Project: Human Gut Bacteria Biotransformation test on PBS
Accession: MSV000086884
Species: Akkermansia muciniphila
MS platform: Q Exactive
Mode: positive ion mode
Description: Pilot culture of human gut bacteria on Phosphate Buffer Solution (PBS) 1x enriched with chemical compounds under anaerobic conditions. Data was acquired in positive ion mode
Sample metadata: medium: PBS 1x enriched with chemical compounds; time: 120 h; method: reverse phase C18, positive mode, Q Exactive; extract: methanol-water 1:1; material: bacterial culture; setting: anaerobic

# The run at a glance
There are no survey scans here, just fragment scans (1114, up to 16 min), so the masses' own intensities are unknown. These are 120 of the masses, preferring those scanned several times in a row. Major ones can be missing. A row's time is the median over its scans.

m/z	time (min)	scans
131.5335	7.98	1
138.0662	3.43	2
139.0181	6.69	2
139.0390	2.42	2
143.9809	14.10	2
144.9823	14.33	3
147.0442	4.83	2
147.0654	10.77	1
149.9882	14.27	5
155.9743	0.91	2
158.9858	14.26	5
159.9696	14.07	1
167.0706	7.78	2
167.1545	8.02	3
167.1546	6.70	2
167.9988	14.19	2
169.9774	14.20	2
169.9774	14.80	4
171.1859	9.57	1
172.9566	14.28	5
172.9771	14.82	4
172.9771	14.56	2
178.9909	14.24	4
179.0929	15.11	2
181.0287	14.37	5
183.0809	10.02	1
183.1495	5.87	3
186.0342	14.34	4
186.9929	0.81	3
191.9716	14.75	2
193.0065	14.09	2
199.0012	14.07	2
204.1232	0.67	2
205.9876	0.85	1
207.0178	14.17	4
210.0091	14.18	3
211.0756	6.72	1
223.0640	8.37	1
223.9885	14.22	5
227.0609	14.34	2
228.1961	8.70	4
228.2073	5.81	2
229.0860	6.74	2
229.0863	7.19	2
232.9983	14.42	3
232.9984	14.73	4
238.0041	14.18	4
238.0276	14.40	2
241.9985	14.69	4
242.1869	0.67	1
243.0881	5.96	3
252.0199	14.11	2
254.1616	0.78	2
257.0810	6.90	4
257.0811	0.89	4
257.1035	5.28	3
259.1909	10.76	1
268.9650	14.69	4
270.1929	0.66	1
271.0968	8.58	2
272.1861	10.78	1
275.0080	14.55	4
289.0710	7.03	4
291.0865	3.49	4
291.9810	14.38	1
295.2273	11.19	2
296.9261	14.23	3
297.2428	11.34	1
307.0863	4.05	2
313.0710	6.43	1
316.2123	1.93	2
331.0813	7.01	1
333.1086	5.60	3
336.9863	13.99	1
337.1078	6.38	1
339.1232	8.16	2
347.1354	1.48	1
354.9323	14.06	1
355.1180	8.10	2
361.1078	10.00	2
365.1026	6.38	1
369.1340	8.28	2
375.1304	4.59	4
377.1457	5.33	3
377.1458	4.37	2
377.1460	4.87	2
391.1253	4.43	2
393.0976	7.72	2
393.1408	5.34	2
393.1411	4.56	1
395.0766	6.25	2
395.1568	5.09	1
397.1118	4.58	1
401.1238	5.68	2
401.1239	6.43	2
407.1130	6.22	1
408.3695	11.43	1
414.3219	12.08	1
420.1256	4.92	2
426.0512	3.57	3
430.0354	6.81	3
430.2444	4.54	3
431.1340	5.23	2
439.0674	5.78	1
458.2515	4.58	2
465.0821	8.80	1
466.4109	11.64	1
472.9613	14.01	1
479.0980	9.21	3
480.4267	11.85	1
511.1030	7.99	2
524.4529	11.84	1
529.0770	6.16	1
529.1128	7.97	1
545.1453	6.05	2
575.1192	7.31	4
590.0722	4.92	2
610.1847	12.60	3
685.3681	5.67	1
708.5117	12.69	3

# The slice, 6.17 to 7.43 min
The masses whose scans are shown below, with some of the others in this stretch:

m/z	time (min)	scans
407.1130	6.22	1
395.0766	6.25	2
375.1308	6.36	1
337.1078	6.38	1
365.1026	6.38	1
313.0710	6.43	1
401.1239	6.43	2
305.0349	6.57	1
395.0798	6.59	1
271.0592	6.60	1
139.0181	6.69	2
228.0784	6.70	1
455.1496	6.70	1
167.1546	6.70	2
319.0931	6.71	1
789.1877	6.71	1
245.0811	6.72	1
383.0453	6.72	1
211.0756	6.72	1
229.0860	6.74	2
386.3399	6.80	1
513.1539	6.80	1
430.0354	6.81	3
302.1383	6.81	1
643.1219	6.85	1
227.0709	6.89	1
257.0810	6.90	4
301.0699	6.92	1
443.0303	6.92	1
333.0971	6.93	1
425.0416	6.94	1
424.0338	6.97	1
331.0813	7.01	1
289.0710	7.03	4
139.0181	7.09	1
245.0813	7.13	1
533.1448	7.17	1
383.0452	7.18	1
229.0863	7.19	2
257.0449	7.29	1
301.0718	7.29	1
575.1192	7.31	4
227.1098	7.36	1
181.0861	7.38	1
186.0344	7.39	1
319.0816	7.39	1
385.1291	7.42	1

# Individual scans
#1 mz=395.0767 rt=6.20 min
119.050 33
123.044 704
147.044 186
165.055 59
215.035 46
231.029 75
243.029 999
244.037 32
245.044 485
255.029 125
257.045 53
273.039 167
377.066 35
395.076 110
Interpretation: The ion is C21H15O8+. (p = 0.98).
Peaks:
- m/z 123.044 C7H7O2+
- m/z 147.044 C9H7O2+
- m/z 165.055 C9H9O3+
- m/z 215.035 C12H7O4+ (C9H8O4 lost)
- m/z 231.029 C12H7O5+ (C9H8O3 lost)
- m/z 243.029 C13H7O5+ (C8H8O3 lost)
- m/z 245.044 C13H9O5+ (C8H6O3 lost)
- m/z 257.045 C14H9O5+ (C7H6O3 lost)
- m/z 273.039 C14H9O6+ (C7H6O2 lost)
- m/z 395.076 precursor

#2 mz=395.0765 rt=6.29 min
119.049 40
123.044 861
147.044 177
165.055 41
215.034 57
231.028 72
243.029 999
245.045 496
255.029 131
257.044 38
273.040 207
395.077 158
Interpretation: The ion is C21H15O8+. (p = 0.98).
Peaks:
- m/z 119.049 C8H7O+
- m/z 123.044 C7H7O2+
- m/z 147.044 C9H7O2+
- m/z 165.055 C9H9O3+
- m/z 215.034 C12H7O4+ (C9H8O4 lost)
- m/z 231.028 C12H7O5+ (C9H8O3 lost)
- m/z 243.029 C13H7O5+ (C8H8O3 lost)
- m/z 245.045 C13H9O5+ (C8H6O3 lost)
- m/z 273.040 C14H9O6+ (C7H6O2 lost)
- m/z 395.077 precursor

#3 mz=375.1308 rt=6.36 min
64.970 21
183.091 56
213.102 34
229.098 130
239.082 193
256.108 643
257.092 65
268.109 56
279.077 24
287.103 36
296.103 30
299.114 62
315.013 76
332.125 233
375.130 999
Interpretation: Ion formula probably C17H19N4O6+. (p = 0.79).
Peaks:
- m/z 183.091 C12H11N2+ (C5H8N2O6 lost)
- m/z 213.102 C13H13N2O+ (C4H6N2O5 lost)
- m/z 229.098 C13H13N2O2+ (C4H6N2O4 lost)
- m/z 239.082 C14H11N2O2+ (C3H8N2O4 lost)
- m/z 256.108 C14H14N3O2+ (C3H5NO4 lost)
- m/z 257.092 C14H13N2O3+ (C3H6N2O3 lost)
- m/z 268.109 C15H14N3O2+ (C2H5NO4 lost)
- m/z 287.103 C15H15N2O4+ (C2H4N2O2 lost)
- m/z 296.103 C16H14N3O3+ (CH5NO3 lost)
- m/z 299.114 C15H15N4O3+ (C2H4O3 lost)
- m/z 332.125 C16H18N3O5+ (HNCO lost)
- m/z 375.130 precursor

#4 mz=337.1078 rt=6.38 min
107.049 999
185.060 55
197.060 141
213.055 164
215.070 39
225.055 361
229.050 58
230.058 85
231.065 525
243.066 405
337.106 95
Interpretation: The ion is C20H17O5+. (p = 0.99).
Peaks:
- m/z 107.049 C7H7O+
- m/z 185.060 C12H9O2+ (C8H8O3 lost)
- m/z 197.060 C13H9O2+ (C7H8O3 lost)
- m/z 213.055 C13H9O3+ (C7H8O2 lost)
- m/z 225.055 C14H9O3+ (C6H8O2 lost)
- m/z 229.050 C13H9O4+ (C7H8O lost)
- m/z 231.065 C13H11O4+ (C7H6O lost)
- m/z 243.066 C14H11O4+ (C6H6O lost)
- m/z 337.106 precursor

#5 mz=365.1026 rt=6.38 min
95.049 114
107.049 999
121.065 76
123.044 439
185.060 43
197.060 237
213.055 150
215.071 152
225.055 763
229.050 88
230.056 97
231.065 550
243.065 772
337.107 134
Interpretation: Ion formula probably C21H17O6+. (p = 0.76).
Peaks:
- m/z 95.049 C6H7O+
- m/z 107.049 C7H7O+
- m/z 121.065 C8H9O+
- m/z 123.044 C7H7O2+
- m/z 185.060 C12H9O2+ (C9H8O4 lost)
- m/z 197.060 C13H9O2+ (C8H8O4 lost)
- m/z 213.055 C13H9O3+ (C8H8O3 lost)
- m/z 215.071 C13H11O3+ (C8H6O3 lost)
- m/z 225.055 C14H9O3+ (C7H8O3 lost)
- m/z 229.050 C13H9O4+ (C8H8O2 lost)
- m/z 231.065 C13H11O4+ (C8H6O2 lost)
- m/z 243.065 C14H11O4+ (C7H6O2 lost)
- m/z 337.107 C20H17O5+ (CO lost)
Candidates for C21H16O6 [M+H]+, with the chance of each:
- O=C1c2cc(O)cc(O)c2C(c2cc(O)cc(O)c2)C1c1ccc(O)cc1 0.11
- O=C1c2cc(O)cc(O)c2C(c2ccc(O)cc2)C1c1cc(O)cc(O)c1 0.07
- Gnetal, O=Cc1cc(O)c2c(c1)OC(c1ccc(O)cc1)C2c1cc(O)cc(O)c1 0.06
- not listed 0.76

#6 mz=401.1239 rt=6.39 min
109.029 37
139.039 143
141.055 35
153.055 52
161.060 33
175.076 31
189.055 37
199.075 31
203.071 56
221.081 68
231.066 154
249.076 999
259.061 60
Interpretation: The ion is C21H21O8+. (p = 0.99).
Peaks:
- m/z 139.039 C7H7O3+
- m/z 153.055 C8H9O3+
- m/z 203.071 C12H11O3+ (C9H10O5 lost)
- m/z 221.081 C12H13O4+ (C9H8O4 lost)
- m/z 231.066 C13H11O4+ (C8H10O4 lost)
- m/z 249.076 C13H13O5+ (C8H8O3 lost)
- m/z 259.061 C14H11O5+ (C7H10O3 lost)

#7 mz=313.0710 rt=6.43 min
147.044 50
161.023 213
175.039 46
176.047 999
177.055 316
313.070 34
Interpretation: The ion is C17H13O6+. (p = 0.98).
Peaks:
- m/z 147.044 C9H7O2+ (C8H6O4 lost)
- m/z 161.023 C9H5O3+ (C8H8O3 lost)
- m/z 175.039 C10H7O3+ (C7H6O3 lost)
- m/z 176.047 C10H8O3+•
- m/z 177.055 C10H9O3+ (C7H4O3 lost)
- m/z 313.070 precursor

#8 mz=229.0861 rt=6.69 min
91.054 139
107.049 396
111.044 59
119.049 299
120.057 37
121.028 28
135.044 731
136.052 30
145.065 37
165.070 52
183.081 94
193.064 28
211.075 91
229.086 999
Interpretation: Likely O=C1C=C(C=Cc2ccc(O)cc2)C=C(O)C1 (C14H12O3, [M+H]+). (p = 0.75). Likely class: Stilbenes.
Peaks:
- m/z 91.054 C7H7+ benzyl/tropylium
- m/z 107.049 C7H7O+ (C7H6O2 lost)
- m/z 111.044 C6H7O2+ (C8H6O lost)
- m/z 119.049 C8H7O+ (C6H6O2 lost)
- m/z 135.044 C8H7O2+ (C6H6O lost)
- m/z 145.065 C10H9O+ (C4H4O2 lost)
- m/z 165.070 C13H9+ (CH2O2 + H2O lost)
- m/z 183.081 C13H11O+ (CH2O2 lost)
- m/z 211.075 C14H11O2+ (H2O lost)
- m/z 229.086 precursor
Candidates for C14H12O3 [M+H]+, with the chance of each:
- O=C1C=C(C=Cc2ccc(O)cc2)C=C(O)C1 0.75
- not listed 0.25

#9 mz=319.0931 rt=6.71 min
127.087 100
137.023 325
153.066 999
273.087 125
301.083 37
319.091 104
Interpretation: Ion formula probably C15H15N2O6+. (p = 0.83).
Peaks:
- m/z 137.023 C7H5O3+ (C8H10N2O3 lost)
- m/z 153.066 C7H9N2O2+ (C8H6O4 lost)
- m/z 273.087 C14H13N2O4+ (CH2O2 lost)
- m/z 319.091 precursor
Candidates for C15H14N2O6 [M+H]+, with the chance of each:
- CC(=O)c1c(O)oc(=O)c(C(C)=Nc2ccc(O)c(N)c2)c1O 0.13
- not listed 0.87

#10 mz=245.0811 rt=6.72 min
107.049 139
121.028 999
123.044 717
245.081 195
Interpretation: The ion is C14H13O4+. (p = 1.00). Likely class: Stilbenes.
Peaks:
- m/z 107.049 C7H7O+ (C7H6O3 lost)
- m/z 121.028 C7H5O2+ (C7H8O2 lost)
- m/z 123.044 C7H7O2+ (C7H6O2 lost)
- m/z 245.081 precursor

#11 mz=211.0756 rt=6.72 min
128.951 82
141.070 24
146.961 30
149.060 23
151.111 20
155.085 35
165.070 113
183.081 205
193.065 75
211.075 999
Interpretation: Elutes with scan 8, and together they fit one molecule, C14H12O3, as [M+H]+ there and [M+H-H2O]+ here. That would make the ion C14H11O2+.
Peaks:
- m/z 141.070 C11H9+ (C3H2O2 lost)
- m/z 155.085 C12H11+ (C2O2 lost)
- m/z 165.070 C13H9+ (CH2O2 lost)
- m/z 183.081 C13H11O+ (CO lost)
- m/z 193.065 C14H9O+ (H2O lost)
- m/z 211.075 precursor

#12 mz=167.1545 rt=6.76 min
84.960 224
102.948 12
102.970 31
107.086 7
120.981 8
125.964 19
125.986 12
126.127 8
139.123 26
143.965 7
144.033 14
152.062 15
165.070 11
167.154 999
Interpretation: Ion formula probably C10H19N2+. This spectrum alone may not be enough to confirm it.

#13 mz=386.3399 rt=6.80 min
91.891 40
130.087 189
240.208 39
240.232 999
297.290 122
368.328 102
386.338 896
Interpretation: Ion C21H44N3O3+, likely [M+H]+ of C21H43N3O3; structure open. (p = 0.91).
Peaks:
- m/z 130.087 C6H12NO2+
- m/z 240.232 C15H30NO+ (C6H14N2O2 lost)
- m/z 297.290 C18H37N2O+ (C3H7NO2 lost)
- m/z 368.328 C21H42N3O2+ (H2O lost)
- m/z 386.338 precursor

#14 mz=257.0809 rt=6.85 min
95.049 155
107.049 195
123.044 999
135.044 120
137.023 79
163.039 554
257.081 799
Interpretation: C15H12O4, seen as [M+H]+. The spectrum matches Dihydrodaidzein, O=C1c2ccc(O)cc2OCC1c1ccc(O)cc1 (MSI level 2). Compound class: Phenylpropanoids and polyketides > Isoflavonoids.
Peaks:
- m/z 95.049 C6H7O+ (C9H6O3 lost)
- m/z 107.049 C7H7O+ (C8H6O3 lost)
- m/z 123.044 C7H7O2+ (C8H6O2 lost)
- m/z 135.044 C8H7O2+ (C7H6O2 lost)
- m/z 137.023 C7H5O3+ (C8H8O lost)
- m/z 163.039 C9H7O3+ (C6H6O lost)
- m/z 257.081 precursor

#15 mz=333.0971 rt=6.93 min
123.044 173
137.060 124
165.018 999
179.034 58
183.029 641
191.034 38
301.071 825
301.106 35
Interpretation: Ion C17H17O7+, likely [M+H]+ of C17H16O7; structure open. (p = 0.96). Likely class: Flavonoids.
Peaks:
- m/z 123.044 C7H7O2+
- m/z 137.060 C8H9O2+ (C9H8O5 lost)
- m/z 165.018 C8H5O4+ (C9H12O3 lost)
- m/z 179.034 C9H7O4+ (C8H10O3 lost)
- m/z 183.029 C8H7O5+ (C9H10O2 lost)
- m/z 301.071 C16H13O6+ (CH4O lost)
Candidates for C17H16O7 [M+H]+, with the chance of each:
- COCc1c(O)cc2c(c1O)C(=O)CC(c1ccc(O)c(O)c1)O2 (in silico) 0.11
- not listed 0.89

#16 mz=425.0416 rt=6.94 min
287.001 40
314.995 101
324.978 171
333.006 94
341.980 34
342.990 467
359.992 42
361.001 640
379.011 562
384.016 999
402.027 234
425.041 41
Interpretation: Formula candidates: C18H14N2NaO7S+, score 0.09.

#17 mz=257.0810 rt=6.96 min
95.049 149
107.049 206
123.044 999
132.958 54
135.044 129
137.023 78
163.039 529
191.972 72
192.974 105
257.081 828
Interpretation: Level 3: C15H12O4 | [M+H]+ | Dihydrodaidzein or isomer | O=C1c2ccc(O)cc2OCC1c1ccc(O)cc1. (Isoflavonoids).
Peaks:
- m/z 95.049 C6H7O+ (C9H6O3 lost)
- m/z 107.049 C7H7O+ (C8H6O3 lost)
- m/z 123.044 C7H7O2+ (C8H6O2 lost)
- m/z 135.044 C8H7O2+ (C7H6O2 lost)
- m/z 137.023 C7H5O3+ (C8H8O lost)
- m/z 163.039 C9H7O3+ (C6H6O lost)
- m/z 257.081 precursor

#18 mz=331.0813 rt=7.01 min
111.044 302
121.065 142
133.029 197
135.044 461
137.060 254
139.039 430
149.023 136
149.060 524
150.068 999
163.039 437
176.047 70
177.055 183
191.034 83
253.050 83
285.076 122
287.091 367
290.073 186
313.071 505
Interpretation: The ion is C17H15O7+. (p = 1.00).
Peaks:
- m/z 111.044 C6H7O2+
- m/z 121.065 C8H9O+
- m/z 133.029 C8H5O2+ (C9H10O5 lost)
- m/z 135.044 C8H7O2+ (C9H8O5 lost)
- m/z 137.060 C8H9O2+ (C9H6O5 lost)
- m/z 139.039 C7H7O3+ (C10H8O4 lost)
- m/z 149.023 C8H5O3+ (C9H10O4 lost)
- m/z 149.060 C9H9O2+ (C8H6O5 lost)
- m/z 150.068 C9H10O2+•
- m/z 163.039 C9H7O3+ (C8H8O4 lost)
- m/z 177.055 C10H9O3+ (C7H6O4 lost)
- m/z 191.034 C10H7O4+ (C7H8O3 lost)
- m/z 253.050 C15H9O4+ (C2H6O3 lost)
- m/z 285.076 C16H13O5+ (CH2O2 lost)
- m/z 287.091 C16H15O5+ (CO2 lost)
- m/z 313.071 C17H13O6+ (H2O lost)

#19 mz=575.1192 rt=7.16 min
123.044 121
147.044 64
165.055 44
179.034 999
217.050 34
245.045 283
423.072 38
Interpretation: Ion C30H23O12+, likely [M+H]+ of C30H22O12; structure open. (p = 0.93).
Peaks:
- m/z 123.044 C7H7O2+
- m/z 147.044 C9H7O2+
- m/z 165.055 C9H9O3+
- m/z 179.034 C9H7O4+
- m/z 245.045 C13H9O5+

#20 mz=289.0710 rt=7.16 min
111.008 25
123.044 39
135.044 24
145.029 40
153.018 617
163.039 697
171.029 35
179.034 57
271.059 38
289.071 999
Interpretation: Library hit: Eriodictyol; C15H12O6; [M+H]+; c1(O)cc(O)c2c(c1)OC(c1ccc(O)c(O)c1)CC2=O. Alternative with the same formula: O=C1c2cc(O)cc(O)c2OCC1c1ccc(O)c(O)c1. Compound class: Phenylpropanoids and polyketides > Flavonoids.
Peaks:
- m/z 111.008 C5H3O3+ (C10H10O3 lost)
- m/z 123.044 C7H7O2+ (C8H6O4 lost)
- m/z 135.044 C8H7O2+ (C7H6O4 lost)
- m/z 145.029 C9H5O2+ (C6H8O4 lost)
- m/z 153.018 C7H5O4+ (C8H8O2 lost)
- m/z 163.039 C9H7O3+ (C6H6O3 lost)
- m/z 171.029 C7H7O5+ (C8H6O lost)
- m/z 179.034 C9H7O4+ (C6H6O2 lost)
- m/z 271.059 C15H11O5+ (H2O lost)
- m/z 289.071 precursor

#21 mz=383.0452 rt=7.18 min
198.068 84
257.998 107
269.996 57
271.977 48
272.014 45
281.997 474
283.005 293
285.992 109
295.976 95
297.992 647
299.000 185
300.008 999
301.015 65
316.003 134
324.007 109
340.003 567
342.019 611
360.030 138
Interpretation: Formula candidates: C17H11N4O5S+, score 0.38; C11H12N4NaO10+, score 0.24.

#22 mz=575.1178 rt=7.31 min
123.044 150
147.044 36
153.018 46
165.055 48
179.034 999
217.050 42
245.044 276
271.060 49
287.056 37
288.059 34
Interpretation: The ion is C30H23O12+. (p = 0.97).
Peaks:
- m/z 123.044 C7H7O2+
- m/z 153.018 C7H5O4+
- m/z 165.055 C9H9O3+
- m/z 179.034 C9H7O4+
- m/z 217.050 C12H9O4+
- m/z 245.044 C13H9O5+
- m/z 271.060 C15H11O5+

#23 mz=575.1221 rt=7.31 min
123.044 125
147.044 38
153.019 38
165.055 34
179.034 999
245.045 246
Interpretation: The ion is C30H23O12+. (p = 0.97). Likely class: Flavonoids.
Peaks:
- m/z 123.044 C7H7O2+
- m/z 179.034 C9H7O4+
- m/z 245.045 C13H9O5+

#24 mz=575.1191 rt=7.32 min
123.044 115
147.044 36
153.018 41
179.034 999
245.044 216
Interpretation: The ion is C30H23O12+. (p = 0.97). Likely class: Flavonoids.
Peaks:
- m/z 123.044 C7H7O2+
- m/z 153.018 C7H5O4+
- m/z 179.034 C9H7O4+
- m/z 245.044 C13H9O5+

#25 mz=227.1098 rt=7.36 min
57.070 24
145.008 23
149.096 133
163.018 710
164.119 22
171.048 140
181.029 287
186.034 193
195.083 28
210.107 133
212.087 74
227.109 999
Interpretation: Ion formula probably C12H19O2S+. This spectrum alone may not be enough to confirm it.

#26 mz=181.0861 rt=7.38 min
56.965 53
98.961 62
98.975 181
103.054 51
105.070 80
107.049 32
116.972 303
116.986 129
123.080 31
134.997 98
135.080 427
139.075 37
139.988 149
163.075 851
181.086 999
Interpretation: [M+H]+ of C10H12O3; best candidate, uncertain: 1-acetyl-2,4-dimethoxybenzene, COc1ccc(C(C)=O)c(OC)c1. (p = 0.62). Likely class: Organooxygen compounds.
Peaks:
- m/z 103.054 C8H7+ (C2H6O3 lost)
- m/z 105.070 C8H9+ (C2H4O3 lost)
- m/z 135.080 C9H11O+ (CH2O2 lost)
- m/z 139.075 C8H11O2+ (C2H2O lost)
- m/z 163.075 C10H11O2+ (H2O lost)
- m/z 181.086 precursor
Candidates for C10H12O3 [M+H]+, with the chance of each:
- 1-acetyl-2,4-dimethoxybenzene, COc1ccc(C(C)=O)c(OC)c1 0.62
- 2',6'-Dimethoxyacetophenone, COc1cccc(OC)c1C(C)=O 0.09
- COc1cc(C)c(C(C)=O)c(O)c1 0.07
- 1-(2-hydroxy-6-methoxy-4-methylphenyl)ethan-1-one, COc1cc(C)cc(O)c1C(C)=O 0.03
- not listed 0.19

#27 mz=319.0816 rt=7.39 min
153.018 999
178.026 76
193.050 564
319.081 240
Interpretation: Ion C16H15O7+, likely [M+H]+ of C16H14O7; structure open. (p = 1.00).
Peaks:
- m/z 153.018 C7H5O4+ (C9H10O3 lost)
- m/z 193.050 C10H9O4+ (C6H6O3 lost)
- m/z 319.081 precursor

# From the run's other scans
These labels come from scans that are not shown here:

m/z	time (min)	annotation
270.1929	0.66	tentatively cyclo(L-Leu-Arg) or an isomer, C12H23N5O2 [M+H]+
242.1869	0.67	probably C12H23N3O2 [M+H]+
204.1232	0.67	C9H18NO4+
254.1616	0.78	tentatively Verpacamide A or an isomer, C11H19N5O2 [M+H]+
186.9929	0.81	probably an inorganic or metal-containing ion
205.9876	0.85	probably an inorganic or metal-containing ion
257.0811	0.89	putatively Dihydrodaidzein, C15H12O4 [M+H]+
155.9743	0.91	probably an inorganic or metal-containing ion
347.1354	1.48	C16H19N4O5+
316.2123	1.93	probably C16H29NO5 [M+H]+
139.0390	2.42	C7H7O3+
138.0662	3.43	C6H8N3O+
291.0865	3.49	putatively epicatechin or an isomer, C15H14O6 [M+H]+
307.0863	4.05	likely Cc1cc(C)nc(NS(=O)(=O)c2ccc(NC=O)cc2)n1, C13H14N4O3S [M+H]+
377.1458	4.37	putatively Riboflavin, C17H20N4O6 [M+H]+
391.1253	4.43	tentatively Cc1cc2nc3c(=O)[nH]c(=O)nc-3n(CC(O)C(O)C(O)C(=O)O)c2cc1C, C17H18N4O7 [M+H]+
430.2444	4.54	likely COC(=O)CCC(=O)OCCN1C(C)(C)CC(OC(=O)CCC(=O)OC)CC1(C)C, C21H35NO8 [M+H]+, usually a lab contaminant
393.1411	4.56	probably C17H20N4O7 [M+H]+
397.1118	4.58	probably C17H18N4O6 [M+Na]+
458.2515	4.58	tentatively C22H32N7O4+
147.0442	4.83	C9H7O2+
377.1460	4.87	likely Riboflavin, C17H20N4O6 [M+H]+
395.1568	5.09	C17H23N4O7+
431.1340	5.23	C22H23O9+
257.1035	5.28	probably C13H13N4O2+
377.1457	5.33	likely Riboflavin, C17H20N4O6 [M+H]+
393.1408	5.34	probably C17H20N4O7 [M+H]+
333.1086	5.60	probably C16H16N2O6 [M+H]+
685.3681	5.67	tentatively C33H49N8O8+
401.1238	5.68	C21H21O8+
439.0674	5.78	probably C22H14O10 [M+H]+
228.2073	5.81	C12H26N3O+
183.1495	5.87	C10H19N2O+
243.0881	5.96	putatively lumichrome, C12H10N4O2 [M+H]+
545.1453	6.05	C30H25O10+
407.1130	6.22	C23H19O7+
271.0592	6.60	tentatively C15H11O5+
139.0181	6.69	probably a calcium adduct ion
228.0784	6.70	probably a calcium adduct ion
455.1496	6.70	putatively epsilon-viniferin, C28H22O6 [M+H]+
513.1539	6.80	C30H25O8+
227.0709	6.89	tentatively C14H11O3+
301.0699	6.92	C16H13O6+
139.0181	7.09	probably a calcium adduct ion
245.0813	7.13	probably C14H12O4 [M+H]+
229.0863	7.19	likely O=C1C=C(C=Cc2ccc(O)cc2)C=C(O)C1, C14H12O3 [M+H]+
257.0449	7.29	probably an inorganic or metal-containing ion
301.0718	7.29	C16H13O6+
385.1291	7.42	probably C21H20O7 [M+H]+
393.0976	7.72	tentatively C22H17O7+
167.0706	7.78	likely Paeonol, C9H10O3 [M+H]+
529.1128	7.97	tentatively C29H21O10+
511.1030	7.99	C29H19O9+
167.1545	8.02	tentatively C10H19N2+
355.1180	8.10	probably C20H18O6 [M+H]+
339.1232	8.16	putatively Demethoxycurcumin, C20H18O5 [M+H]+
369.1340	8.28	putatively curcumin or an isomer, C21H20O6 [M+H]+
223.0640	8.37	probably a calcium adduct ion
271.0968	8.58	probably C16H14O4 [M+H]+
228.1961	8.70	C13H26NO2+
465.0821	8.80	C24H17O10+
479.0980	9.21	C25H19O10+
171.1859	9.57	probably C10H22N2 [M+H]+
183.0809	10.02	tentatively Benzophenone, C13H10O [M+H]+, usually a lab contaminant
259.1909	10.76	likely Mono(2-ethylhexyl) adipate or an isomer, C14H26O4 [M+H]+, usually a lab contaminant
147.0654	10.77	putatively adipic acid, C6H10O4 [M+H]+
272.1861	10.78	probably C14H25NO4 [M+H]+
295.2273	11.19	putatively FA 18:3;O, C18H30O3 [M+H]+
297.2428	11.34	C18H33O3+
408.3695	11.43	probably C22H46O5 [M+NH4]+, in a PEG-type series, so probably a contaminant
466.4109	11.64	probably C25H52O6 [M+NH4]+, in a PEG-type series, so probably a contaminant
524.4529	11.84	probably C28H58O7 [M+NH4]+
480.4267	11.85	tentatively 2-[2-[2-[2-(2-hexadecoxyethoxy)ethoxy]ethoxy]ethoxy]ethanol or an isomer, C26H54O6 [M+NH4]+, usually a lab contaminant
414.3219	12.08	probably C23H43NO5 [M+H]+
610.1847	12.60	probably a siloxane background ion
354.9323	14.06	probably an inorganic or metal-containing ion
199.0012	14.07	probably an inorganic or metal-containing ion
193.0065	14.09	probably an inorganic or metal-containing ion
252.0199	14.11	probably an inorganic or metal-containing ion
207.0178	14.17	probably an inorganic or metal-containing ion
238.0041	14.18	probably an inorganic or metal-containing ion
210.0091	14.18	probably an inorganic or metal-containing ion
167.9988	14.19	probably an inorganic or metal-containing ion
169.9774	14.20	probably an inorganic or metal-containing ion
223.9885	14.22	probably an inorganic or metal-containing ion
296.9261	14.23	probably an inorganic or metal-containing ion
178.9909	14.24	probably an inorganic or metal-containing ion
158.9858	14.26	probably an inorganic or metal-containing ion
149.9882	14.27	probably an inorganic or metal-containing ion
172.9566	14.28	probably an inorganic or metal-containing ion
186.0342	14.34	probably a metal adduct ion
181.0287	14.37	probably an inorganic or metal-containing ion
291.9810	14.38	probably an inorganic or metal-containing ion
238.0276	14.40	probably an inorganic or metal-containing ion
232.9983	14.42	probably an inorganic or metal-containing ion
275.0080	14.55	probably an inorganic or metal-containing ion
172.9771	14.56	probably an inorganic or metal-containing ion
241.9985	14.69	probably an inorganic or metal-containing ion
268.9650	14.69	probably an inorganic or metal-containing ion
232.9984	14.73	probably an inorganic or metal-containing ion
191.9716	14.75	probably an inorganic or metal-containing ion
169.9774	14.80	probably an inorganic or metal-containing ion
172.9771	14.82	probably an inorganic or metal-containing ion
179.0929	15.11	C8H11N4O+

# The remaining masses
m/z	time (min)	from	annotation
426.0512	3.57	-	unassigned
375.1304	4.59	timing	probably [M+H-H2O]+ of the molecule that gives 393.1411 (C17H20N4O7)
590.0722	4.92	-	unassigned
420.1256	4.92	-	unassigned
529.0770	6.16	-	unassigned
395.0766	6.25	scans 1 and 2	C21H15O8+
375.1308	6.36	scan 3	tentatively C17H19N4O6+
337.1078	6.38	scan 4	C20H17O5+
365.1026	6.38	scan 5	tentatively C21H17O6+
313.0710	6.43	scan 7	C17H13O6+
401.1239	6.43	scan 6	C21H21O8+
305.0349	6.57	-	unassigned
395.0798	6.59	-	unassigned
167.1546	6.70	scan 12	tentatively C10H19N2+
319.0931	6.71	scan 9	tentatively C15H15N2O6+
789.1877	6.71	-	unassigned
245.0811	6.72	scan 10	C14H13O4+
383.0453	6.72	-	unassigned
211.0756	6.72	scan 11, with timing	probably [M+H-H2O]+ of the molecule that gives 229.0860 (likely O=C1C=C(C=Cc2ccc(O)cc2)C=C(O)C1)
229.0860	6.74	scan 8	likely O=C1C=C(C=Cc2ccc(O)cc2)C=C(O)C1, C14H12O3 [M+H]+
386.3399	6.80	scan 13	probably C21H43N3O3 [M+H]+
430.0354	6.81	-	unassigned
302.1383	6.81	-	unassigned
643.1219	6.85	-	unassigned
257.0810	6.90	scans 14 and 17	putatively Dihydrodaidzein, C15H12O4 [M+H]+
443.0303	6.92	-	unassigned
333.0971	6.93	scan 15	probably C17H16O7 [M+H]+
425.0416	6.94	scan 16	unassigned
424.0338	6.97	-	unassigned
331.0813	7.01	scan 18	C17H15O7+
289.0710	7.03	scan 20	putatively Eriodictyol or an isomer, C15H12O6 [M+H]+
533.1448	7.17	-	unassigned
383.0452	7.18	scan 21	unassigned
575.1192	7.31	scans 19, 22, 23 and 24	probably C30H22O12 [M+H]+
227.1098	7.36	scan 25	tentatively C12H19O2S+
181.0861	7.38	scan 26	tentatively 1-acetyl-2,4-dimethoxybenzene, C10H12O3 [M+H]+
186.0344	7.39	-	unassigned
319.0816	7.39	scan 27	probably C16H14O7 [M+H]+
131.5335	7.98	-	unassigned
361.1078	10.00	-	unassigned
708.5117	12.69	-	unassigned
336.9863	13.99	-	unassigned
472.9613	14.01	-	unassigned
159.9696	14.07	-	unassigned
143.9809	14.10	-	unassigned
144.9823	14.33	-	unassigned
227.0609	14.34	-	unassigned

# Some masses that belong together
- At 4.56 min, 2 masses probably come from one molecule, C17H20N4O7: 393.1411 [M+H]+ and 375.1304 [M+H-H2O]+.
- At 6.74 min, 2 masses probably come from one molecule, likely O=C1C=C(C=Cc2ccc(O)cc2)C=C(O)C1 (C14H12O3): 229.0860 [M+H]+ and 211.0756 [M+H-H2O]+.